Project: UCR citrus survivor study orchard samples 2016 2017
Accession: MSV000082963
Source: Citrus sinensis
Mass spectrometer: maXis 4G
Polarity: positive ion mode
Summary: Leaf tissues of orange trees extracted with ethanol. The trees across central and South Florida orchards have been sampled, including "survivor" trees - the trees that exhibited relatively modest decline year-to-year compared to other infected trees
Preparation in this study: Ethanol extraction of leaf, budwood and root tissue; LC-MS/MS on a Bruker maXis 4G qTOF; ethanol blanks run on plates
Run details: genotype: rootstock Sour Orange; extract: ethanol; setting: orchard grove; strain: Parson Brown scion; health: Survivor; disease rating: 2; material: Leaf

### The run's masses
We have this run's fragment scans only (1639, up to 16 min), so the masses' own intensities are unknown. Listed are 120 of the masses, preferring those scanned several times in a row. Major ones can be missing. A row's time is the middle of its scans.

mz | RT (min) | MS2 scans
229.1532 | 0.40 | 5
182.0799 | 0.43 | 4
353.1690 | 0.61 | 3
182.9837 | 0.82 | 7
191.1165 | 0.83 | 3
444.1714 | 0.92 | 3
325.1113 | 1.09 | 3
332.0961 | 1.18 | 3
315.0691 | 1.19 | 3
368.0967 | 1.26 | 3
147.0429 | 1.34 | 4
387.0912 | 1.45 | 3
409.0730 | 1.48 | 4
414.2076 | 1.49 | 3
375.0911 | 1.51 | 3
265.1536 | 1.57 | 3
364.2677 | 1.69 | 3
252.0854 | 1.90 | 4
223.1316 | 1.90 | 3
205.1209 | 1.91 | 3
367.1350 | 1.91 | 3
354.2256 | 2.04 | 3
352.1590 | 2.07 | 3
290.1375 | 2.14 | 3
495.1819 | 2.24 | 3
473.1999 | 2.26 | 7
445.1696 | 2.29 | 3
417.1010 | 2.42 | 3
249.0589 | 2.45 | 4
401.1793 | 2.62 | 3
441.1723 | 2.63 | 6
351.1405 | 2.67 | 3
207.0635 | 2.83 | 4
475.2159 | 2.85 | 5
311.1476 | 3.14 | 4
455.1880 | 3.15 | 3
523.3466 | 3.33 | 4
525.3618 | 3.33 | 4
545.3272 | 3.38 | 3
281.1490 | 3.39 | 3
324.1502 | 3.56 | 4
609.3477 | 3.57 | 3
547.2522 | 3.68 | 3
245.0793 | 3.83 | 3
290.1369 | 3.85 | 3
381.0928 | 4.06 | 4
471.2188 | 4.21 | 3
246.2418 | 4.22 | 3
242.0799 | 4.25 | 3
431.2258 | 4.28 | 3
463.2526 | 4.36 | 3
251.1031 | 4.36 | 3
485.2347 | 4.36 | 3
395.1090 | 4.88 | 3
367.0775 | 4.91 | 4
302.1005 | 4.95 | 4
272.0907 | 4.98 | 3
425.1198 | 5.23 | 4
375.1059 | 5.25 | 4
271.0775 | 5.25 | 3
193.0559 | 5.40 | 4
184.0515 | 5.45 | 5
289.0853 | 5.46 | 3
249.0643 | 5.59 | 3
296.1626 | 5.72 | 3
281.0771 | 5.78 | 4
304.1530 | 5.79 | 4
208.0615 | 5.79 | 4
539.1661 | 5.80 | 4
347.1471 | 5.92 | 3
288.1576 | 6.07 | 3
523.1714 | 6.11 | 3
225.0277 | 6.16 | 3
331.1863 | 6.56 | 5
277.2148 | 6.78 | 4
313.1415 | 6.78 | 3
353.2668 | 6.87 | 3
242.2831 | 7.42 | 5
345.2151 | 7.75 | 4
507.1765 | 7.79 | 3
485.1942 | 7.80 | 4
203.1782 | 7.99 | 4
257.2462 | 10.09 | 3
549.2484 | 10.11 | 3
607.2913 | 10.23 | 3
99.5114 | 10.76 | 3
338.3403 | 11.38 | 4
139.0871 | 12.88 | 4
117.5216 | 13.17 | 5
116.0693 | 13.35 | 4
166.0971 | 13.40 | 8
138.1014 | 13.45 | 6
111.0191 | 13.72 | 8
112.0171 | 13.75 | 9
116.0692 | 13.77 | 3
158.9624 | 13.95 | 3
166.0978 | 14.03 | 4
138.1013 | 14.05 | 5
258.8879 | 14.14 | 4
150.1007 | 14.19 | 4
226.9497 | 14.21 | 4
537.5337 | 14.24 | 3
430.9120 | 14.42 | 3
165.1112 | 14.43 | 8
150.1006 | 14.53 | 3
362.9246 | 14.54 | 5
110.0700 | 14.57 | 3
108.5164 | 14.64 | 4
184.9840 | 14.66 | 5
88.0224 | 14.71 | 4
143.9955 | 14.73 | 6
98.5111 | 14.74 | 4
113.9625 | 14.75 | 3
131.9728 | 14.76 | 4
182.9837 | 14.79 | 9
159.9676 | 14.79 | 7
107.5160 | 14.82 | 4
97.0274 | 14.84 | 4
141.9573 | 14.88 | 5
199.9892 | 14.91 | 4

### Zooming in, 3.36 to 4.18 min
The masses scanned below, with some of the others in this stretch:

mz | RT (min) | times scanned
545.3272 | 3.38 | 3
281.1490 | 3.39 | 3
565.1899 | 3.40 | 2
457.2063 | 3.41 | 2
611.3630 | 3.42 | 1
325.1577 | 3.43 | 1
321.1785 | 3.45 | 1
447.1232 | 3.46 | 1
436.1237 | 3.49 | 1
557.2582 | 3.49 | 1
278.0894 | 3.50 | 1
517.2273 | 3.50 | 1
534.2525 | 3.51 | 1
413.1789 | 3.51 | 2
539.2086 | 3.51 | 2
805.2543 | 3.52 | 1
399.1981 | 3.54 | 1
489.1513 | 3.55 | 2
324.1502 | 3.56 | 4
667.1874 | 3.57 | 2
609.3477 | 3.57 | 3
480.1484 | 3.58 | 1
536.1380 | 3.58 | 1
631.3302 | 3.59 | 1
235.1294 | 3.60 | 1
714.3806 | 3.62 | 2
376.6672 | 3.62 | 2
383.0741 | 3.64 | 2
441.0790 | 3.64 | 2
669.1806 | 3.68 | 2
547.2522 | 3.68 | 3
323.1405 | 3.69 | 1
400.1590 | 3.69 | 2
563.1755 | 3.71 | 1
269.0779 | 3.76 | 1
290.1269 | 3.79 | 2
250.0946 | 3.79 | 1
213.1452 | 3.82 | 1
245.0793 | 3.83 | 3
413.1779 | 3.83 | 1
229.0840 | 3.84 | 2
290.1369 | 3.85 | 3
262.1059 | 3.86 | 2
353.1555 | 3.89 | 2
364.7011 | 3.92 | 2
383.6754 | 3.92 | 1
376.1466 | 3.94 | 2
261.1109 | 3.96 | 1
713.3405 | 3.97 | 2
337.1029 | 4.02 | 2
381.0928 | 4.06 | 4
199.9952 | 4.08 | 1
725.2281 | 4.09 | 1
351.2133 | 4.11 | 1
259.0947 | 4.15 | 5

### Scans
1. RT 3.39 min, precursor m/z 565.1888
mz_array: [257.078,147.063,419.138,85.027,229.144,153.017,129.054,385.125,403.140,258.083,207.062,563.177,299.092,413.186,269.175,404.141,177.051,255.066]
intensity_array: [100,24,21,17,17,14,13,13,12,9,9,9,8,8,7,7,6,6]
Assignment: Ion C27H33O13+, likely [M+H]+ of C27H32O13; structure open. Estimated probability 0.90.
Peak formulas, by exact mass: 403.140: C21H23O8+; 385.125: C21H21O7+; 299.092: C17H15O5+; 269.175: C15H25O4+; 257.078: C15H13O4+; 255.066: C15H11O4+; 229.144: C12H21O4+; 153.017: C7H5O4+; 129.054: C6H9O3+; 85.027: C4H5O2+
Ranked candidates for C27H32O13 [M+H]+: Pinocembrin 7-rhamnosylglucoside, CC1OC(OC2C(Oc3cc(O)c4c(c3)OC(c3ccccc3)CC4=O)OC(CO)C(O)C2O)C(O)C(O)C1O (10%); CC1OC(OCC2OC(Oc3cc(O)c4c(c3)OC(c3ccccc3)CC4=O)C(O)C(O)C2O)C(O)C(O)C1O (8%); not listed (82%)

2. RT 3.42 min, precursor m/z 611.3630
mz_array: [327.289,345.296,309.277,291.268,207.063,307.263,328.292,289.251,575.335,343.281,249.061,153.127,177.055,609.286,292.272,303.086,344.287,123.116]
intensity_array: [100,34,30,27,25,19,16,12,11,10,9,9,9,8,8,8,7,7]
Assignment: No formula scored well. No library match.

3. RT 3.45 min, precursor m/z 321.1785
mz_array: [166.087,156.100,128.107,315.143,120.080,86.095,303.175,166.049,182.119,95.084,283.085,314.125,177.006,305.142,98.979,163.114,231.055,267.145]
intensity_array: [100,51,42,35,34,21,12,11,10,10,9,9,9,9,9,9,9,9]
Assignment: Ion C17H25N2O4+, likely [M+H]+ of C17H24N2O4; structure open. A better scan would help confirm this. Estimated probability 0.80.
Peak formulas, by exact mass: 182.119: C10H16NO2+; 166.087: C9H12NO2+; 166.049: C8H8NO3+; 128.107: C7H14NO+; 120.080: C8H10N+; 86.095: C5H12N+
Ranked candidates for C17H24N2O4 [M+H]+: CC(=O)NC(CC(C)C)C(=O)NC(Cc1ccccc1)C(=O)O (14%); CCC(C)C(NC(C)=O)C(=O)NC(Cc1ccccc1)C(=O)O (in silico) (11%); not listed (75%)

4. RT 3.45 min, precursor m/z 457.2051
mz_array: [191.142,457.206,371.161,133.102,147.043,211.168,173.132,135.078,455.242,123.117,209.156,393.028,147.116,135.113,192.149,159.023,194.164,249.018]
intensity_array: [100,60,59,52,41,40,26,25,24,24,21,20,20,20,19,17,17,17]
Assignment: Best ion formula, uncertain: C22H33O10+. A better scan would help confirm this.

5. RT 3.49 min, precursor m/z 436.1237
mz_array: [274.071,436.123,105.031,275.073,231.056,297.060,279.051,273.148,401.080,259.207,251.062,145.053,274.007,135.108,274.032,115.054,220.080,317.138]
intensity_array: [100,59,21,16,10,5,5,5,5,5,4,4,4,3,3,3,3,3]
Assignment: Ion C20H22NO10+, likely [M+H]+ of C20H21NO10; structure open. A better scan would help confirm this. Estimated probability 0.86.
Peak formulas, by exact mass: 436.123: precursor; 297.060: C13H13O8+; 279.051: C13H11O7+; 274.071: C14H12NO5+; 273.148: C17H21O3+

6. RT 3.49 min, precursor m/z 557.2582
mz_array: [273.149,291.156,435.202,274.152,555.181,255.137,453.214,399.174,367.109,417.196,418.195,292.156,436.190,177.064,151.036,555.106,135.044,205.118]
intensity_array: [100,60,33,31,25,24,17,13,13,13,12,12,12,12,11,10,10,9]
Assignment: Ion C27H41O12+, likely [M+H]+ of C27H40O12; structure open. A better scan would help confirm this. Estimated probability 0.88.
Peak formulas, by exact mass: 453.214: C23H33O9+; 435.202: C23H31O8+; 417.196: C16H33O12+; 291.156: C17H23O4+; 273.149: C17H21O3+; 255.137: C17H19O2+; 135.044: C8H7O2+

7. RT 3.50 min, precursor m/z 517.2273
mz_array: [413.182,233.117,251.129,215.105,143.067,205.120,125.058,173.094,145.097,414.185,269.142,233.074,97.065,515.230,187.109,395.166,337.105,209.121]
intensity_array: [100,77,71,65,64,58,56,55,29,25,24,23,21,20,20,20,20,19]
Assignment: Fragments with one fitting formula: 97.065 C6H9O+. No formula scored well. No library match.

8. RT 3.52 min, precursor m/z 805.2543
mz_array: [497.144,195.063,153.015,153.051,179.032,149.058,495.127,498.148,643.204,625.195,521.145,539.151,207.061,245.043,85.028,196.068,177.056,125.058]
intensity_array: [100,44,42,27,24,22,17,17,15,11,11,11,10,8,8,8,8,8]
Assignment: Best ion formula, uncertain: C38H45O19+. Estimated probability 0.51.
Peak formulas, by exact mass: 643.204: C32H35O14+; 539.151: C28H27O11+; 497.144: C26H25O10+; 495.127: C26H23O10+; 245.043: C13H9O5+; 149.058: C9H9O2+; 85.028: C4H5O2+

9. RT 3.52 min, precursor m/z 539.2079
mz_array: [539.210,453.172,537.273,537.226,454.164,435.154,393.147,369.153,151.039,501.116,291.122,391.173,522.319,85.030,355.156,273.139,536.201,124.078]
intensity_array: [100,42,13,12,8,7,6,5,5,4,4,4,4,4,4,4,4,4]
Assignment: Losses from the precursor: C6H10O4 to 393.147. No formula scored well. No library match.

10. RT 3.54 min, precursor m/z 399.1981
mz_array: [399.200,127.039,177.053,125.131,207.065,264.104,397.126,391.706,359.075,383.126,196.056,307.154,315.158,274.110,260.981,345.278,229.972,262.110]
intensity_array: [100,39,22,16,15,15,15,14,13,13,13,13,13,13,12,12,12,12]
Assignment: Best ion formula, uncertain: C18H32NaO8+. A better scan would help confirm this.

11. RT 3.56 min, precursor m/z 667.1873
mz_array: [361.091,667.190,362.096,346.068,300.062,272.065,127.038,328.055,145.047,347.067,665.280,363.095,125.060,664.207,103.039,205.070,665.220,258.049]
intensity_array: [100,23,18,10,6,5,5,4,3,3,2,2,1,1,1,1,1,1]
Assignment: Ion C30H35O17+, likely [M+H]+ of C30H34O17; structure open. Estimated probability 0.99.
Peak formulas, by exact mass: 667.190: precursor; 361.091: C18H17O8+; 127.038: C6H7O3+
Ranked candidates for C30H34O17 [M+H]+: COc1cc(-c2cc(=O)c3c(O)c(OC)c(OC4OC(COC(=O)CC(C)(O)CC(=O)O)C(O)C(O)C4O)c(OC)c3o2)ccc1O (13%); COc1cc(-c2cc(=O)c3c(O)c(OC)c(O)c(OC)c3o2)ccc1OC1OC(COC(=O)CC(C)(O)CC(=O)O)C(O)C(O)C1O (9%); COc1cc(-c2cc(=O)c3c(O)c(OC)c(OC4OC(COC(=O)CC(C)(O)CC(=O)O)C(O)C(O)C4O)cc3o2)cc(OC)c1O (in silico) (7%); not listed (71%)

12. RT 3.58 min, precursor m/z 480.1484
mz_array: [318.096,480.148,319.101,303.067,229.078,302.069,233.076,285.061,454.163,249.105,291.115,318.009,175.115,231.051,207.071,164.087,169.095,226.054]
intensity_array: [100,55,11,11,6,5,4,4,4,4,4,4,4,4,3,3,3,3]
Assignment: Best ion formula, uncertain: C22H26NO11+. Estimated probability 0.85.
Peak formulas, by exact mass: 480.148: precursor; 318.096: C16H16NO6+; 303.067: C19H11O4+; 302.069: C8H16NO11+; 285.061: C12H13O8+

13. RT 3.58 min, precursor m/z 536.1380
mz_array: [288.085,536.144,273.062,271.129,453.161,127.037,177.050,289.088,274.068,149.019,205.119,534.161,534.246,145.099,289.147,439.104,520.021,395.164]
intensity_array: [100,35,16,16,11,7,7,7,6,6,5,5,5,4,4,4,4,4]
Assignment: Ion C24H26NO13+, likely [M+H]+ of C24H25NO13; structure open. A better scan would help confirm this. Estimated probability 0.88.
Peak formulas, by exact mass: 536.144: precursor; 439.104: C23H19O9+; 288.085: C15H14NO5+; 273.062: C11H13O8+

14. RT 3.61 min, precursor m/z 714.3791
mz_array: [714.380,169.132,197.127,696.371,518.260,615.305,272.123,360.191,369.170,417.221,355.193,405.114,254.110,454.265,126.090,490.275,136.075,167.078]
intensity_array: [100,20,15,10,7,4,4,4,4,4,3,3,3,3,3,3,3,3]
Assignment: Ion C35H52N7O9+, likely [M+H]+ of C35H51N7O9; structure open. A better scan would help confirm this. Estimated probability 0.81.
Peak formulas, by exact mass: 714.380: precursor; 696.371: C35H50N7O8+ (loss of H2O); 615.305: C31H43N4O9+ (loss of C4H9N3); 136.075: C8H10NO+; 126.090: C7H12NO+
Ranked candidates for C35H51N7O9 [M+H]+: CC(C)C1NC(=O)C2CCCN2C(=O)C(C(C)C)NC(=O)C2CCCN2C(=O)C(C(C)O)NC(=O)CNC(=O)C(Cc2ccc(O)cc2)NC1=O (in silico) (17%); not listed (83%)

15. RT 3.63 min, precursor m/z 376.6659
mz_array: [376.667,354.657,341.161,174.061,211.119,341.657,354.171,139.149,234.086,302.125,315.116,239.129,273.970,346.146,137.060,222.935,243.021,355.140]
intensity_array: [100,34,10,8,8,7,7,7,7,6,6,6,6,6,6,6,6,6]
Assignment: Likely inorganic or metal-containing ion. A better scan would help confirm this. Estimated probability 0.70.

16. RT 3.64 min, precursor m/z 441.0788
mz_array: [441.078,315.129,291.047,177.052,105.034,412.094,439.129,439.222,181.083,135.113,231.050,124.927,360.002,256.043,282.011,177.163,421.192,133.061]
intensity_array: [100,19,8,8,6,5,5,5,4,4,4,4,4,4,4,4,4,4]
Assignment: Best ion formula, uncertain: C20H18NaO10+. A better scan would help confirm this.

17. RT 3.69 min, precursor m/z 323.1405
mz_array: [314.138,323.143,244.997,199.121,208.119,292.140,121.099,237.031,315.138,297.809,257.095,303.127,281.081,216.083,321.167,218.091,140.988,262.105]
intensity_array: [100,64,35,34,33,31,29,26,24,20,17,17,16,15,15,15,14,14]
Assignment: No formula scored well. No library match.

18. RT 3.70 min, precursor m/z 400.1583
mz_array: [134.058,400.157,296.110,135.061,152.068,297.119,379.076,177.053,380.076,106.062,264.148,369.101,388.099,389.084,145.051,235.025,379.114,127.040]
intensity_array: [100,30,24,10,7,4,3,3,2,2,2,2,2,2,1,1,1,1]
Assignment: Best ion formula, uncertain: C18H26NO9+. Estimated probability 0.58.
Peak formulas, by exact mass: 400.157: precursor; 297.119: C11H21O9+

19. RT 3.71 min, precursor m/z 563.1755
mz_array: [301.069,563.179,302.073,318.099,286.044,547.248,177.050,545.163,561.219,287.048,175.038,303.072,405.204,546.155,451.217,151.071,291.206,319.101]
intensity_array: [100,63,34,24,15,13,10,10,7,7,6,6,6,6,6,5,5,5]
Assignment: Best ion formula, uncertain: C27H31O13+. Estimated probability 0.81.
Peak formulas, by exact mass: 563.179: precursor; 545.163: C27H29O12+ (loss of H2O); 301.069: C16H13O6+; 175.038: C10H7O3+
Ranked candidates for C27H30O13 [M+H]+: Cc1ccc(-c2cc(=O)c3c(O)c(O)c(OC4OCC(O)C(O)C4OC4OCC(O)C(C)C4O)cc3o2)cc1O (19%); not listed (81%)

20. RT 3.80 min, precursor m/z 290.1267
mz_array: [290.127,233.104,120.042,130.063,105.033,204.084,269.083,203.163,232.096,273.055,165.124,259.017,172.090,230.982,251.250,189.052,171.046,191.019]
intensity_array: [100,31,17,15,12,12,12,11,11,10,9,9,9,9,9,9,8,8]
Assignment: Best ion formula, uncertain: C18H16N3O+. A better scan would help confirm this.

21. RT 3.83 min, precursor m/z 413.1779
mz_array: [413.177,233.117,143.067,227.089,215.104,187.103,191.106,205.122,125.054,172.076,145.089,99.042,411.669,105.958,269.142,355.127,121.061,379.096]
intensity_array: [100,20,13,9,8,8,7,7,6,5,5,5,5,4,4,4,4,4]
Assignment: Best ion formula, uncertain: C20H29O9+. A better scan would help confirm this.

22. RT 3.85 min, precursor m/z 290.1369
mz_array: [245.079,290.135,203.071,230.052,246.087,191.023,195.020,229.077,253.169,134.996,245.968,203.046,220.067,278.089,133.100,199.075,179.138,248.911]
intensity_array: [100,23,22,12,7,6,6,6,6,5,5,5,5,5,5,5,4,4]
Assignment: Best ion formula, uncertain: C16H20NO4+. A better scan would help confirm this. Estimated probability 0.81.
Peak formulas, by exact mass: 290.135: precursor; 245.079: C14H13O4+ (loss of C2H7N); 203.071: C12H11O3+ (loss of C4H9NO); 199.075: C13H11O2+ (loss of C3H9NO2); 133.100: C10H13+

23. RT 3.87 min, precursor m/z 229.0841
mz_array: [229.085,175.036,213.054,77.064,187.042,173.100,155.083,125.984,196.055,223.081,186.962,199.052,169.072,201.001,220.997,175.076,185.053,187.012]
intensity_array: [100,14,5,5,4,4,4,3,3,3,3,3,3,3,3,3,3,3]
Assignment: Ion formula C14H13O3+; adduct and structure open. A better scan would help confirm this.

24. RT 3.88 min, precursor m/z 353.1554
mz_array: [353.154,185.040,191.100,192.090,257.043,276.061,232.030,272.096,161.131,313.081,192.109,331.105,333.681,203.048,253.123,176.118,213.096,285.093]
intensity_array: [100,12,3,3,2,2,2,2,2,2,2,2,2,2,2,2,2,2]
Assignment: Losses from the precursor: C5H8 to 285.093. No formula scored well. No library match.

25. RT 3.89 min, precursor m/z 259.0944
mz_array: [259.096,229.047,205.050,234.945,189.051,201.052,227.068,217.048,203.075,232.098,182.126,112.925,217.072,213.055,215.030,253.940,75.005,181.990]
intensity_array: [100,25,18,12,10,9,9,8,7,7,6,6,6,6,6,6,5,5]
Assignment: Ion formula C15H15O4+; adduct and structure open. A better scan would help confirm this.

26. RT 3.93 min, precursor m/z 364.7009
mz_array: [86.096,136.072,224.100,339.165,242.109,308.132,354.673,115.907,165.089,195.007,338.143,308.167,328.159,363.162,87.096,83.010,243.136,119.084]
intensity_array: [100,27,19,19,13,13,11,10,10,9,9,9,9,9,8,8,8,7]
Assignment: Fragments with one fitting formula: 86.096 C5H12N+. No formula scored well. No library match.

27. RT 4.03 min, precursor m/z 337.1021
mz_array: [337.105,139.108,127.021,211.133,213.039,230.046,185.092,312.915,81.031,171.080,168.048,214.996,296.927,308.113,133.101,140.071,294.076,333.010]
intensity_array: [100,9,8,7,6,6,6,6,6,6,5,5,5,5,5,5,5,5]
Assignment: Best ion formula, uncertain: C18H18NaO5+. Another ion of the same compound would help confirm this.

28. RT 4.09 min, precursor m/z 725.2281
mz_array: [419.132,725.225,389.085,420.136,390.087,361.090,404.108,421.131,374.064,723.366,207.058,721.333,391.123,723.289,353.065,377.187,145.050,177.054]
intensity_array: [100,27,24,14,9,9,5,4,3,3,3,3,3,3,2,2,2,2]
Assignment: [M+H]+ of C33H40O18; a weak lead is Natsudaidain 3-(4-O-3-hydroxy-3-methylglutaroylglucoside), COc1ccc(-c2oc3c(OC)c(OC)c(OC)c(OC)c3c(=O)c2OC2OC(CO)C(OC(=O)CC(C)(O)CC(=O)O)C(O)C2O)cc1OC or something close to it. Estimated probability 0.52.
Peak formulas, by exact mass: 725.225: precursor; 419.132: C21H23O9+; 389.085: C19H17O9+; 361.090: C18H17O8+
Ranked candidates for C33H40O18 [M+H]+: Natsudaidain 3-(4-O-3-hydroxy-3-methylglutaroylglucoside), COc1ccc(-c2oc3c(OC)c(OC)c(OC)c(OC)c3c(=O)c2OC2OC(CO)C(OC(=O)CC(C)(O)CC(=O)O)C(O)C2O)cc1OC (43%); COc1ccc(-c2oc3c(OC)c(OC)c(OC)c(OC)c3c(=O)c2OC2OC(COC(=O)CC(C)(O)CC(=O)O)C(O)C(O)C2O)cc1OC (36%); not listed (21%)

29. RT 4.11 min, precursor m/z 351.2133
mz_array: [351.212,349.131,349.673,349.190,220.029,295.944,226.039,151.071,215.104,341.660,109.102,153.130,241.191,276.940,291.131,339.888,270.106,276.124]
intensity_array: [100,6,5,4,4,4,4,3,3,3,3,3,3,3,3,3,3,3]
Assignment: Best ion formula, uncertain: C18H32NaO5+. Another ion of the same compound would help confirm this.

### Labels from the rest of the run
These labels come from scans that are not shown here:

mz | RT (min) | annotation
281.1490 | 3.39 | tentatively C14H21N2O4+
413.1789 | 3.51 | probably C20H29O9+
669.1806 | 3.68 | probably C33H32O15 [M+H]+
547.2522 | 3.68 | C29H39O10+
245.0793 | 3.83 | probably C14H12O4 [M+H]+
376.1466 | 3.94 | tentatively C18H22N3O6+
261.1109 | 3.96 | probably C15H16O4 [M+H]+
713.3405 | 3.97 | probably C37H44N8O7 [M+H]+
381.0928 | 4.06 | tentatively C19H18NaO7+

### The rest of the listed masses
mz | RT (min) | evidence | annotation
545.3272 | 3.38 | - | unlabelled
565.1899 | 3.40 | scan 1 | probably C27H32O13 [M+H]+
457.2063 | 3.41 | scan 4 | tentatively C22H33O10+
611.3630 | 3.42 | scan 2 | unlabelled
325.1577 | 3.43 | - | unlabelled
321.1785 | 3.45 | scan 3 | probably C17H24N2O4 [M+H]+
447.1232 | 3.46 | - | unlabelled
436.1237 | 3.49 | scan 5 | probably C20H21NO10 [M+H]+
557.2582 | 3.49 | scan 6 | probably C27H40O12 [M+H]+
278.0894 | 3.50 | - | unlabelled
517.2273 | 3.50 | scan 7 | unlabelled
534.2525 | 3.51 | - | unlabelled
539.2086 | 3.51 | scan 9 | unlabelled
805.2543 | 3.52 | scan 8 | tentatively C38H45O19+
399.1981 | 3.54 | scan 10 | tentatively C18H32NaO8+
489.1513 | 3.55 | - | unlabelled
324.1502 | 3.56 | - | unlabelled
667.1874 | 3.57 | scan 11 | probably C30H34O17 [M+H]+
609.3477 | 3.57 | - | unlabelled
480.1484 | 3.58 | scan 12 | tentatively C22H26NO11+
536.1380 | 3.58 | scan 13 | probably C24H25NO13 [M+H]+
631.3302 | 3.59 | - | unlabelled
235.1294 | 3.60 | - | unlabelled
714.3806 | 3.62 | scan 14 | probably C35H51N7O9 [M+H]+
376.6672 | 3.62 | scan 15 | probably an inorganic or metal-containing ion
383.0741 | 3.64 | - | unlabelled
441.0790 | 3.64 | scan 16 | tentatively C20H18NaO10+
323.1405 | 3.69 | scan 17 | unlabelled
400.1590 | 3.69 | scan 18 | tentatively C18H26NO9+
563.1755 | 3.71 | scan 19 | tentatively C27H31O13+
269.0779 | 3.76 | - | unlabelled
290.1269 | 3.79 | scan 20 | tentatively C18H16N3O+
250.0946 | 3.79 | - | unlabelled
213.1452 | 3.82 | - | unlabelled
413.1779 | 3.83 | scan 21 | tentatively C20H29O9+
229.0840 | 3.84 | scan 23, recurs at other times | probably C14H13O3+ (perhaps background, or a peak's tail)
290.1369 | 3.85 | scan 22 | tentatively C16H20NO4+
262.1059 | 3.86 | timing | probably [M+NH4]+ of the molecule that gives 245.0793 (C14H12O4)
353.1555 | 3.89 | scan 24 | unlabelled
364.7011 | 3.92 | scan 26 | unlabelled
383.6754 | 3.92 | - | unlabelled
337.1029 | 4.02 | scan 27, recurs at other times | tentatively C18H18NaO5+ (perhaps background, or a peak's tail)
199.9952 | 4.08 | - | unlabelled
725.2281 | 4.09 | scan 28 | tentatively Natsudaidain 3-(4-O-3-hydroxy-3-methylglutaroylglucoside) or an isomer, C33H40O18 [M+H]+
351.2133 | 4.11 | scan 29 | tentatively C18H32NaO5+
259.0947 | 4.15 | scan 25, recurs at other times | probably C15H15O4+ (perhaps background, or a peak's tail)

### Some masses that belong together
- At 3.83 min, 2 masses probably come from one molecule, C14H12O4: 245.0793 [M+H]+ and 262.1059 [M+NH4]+.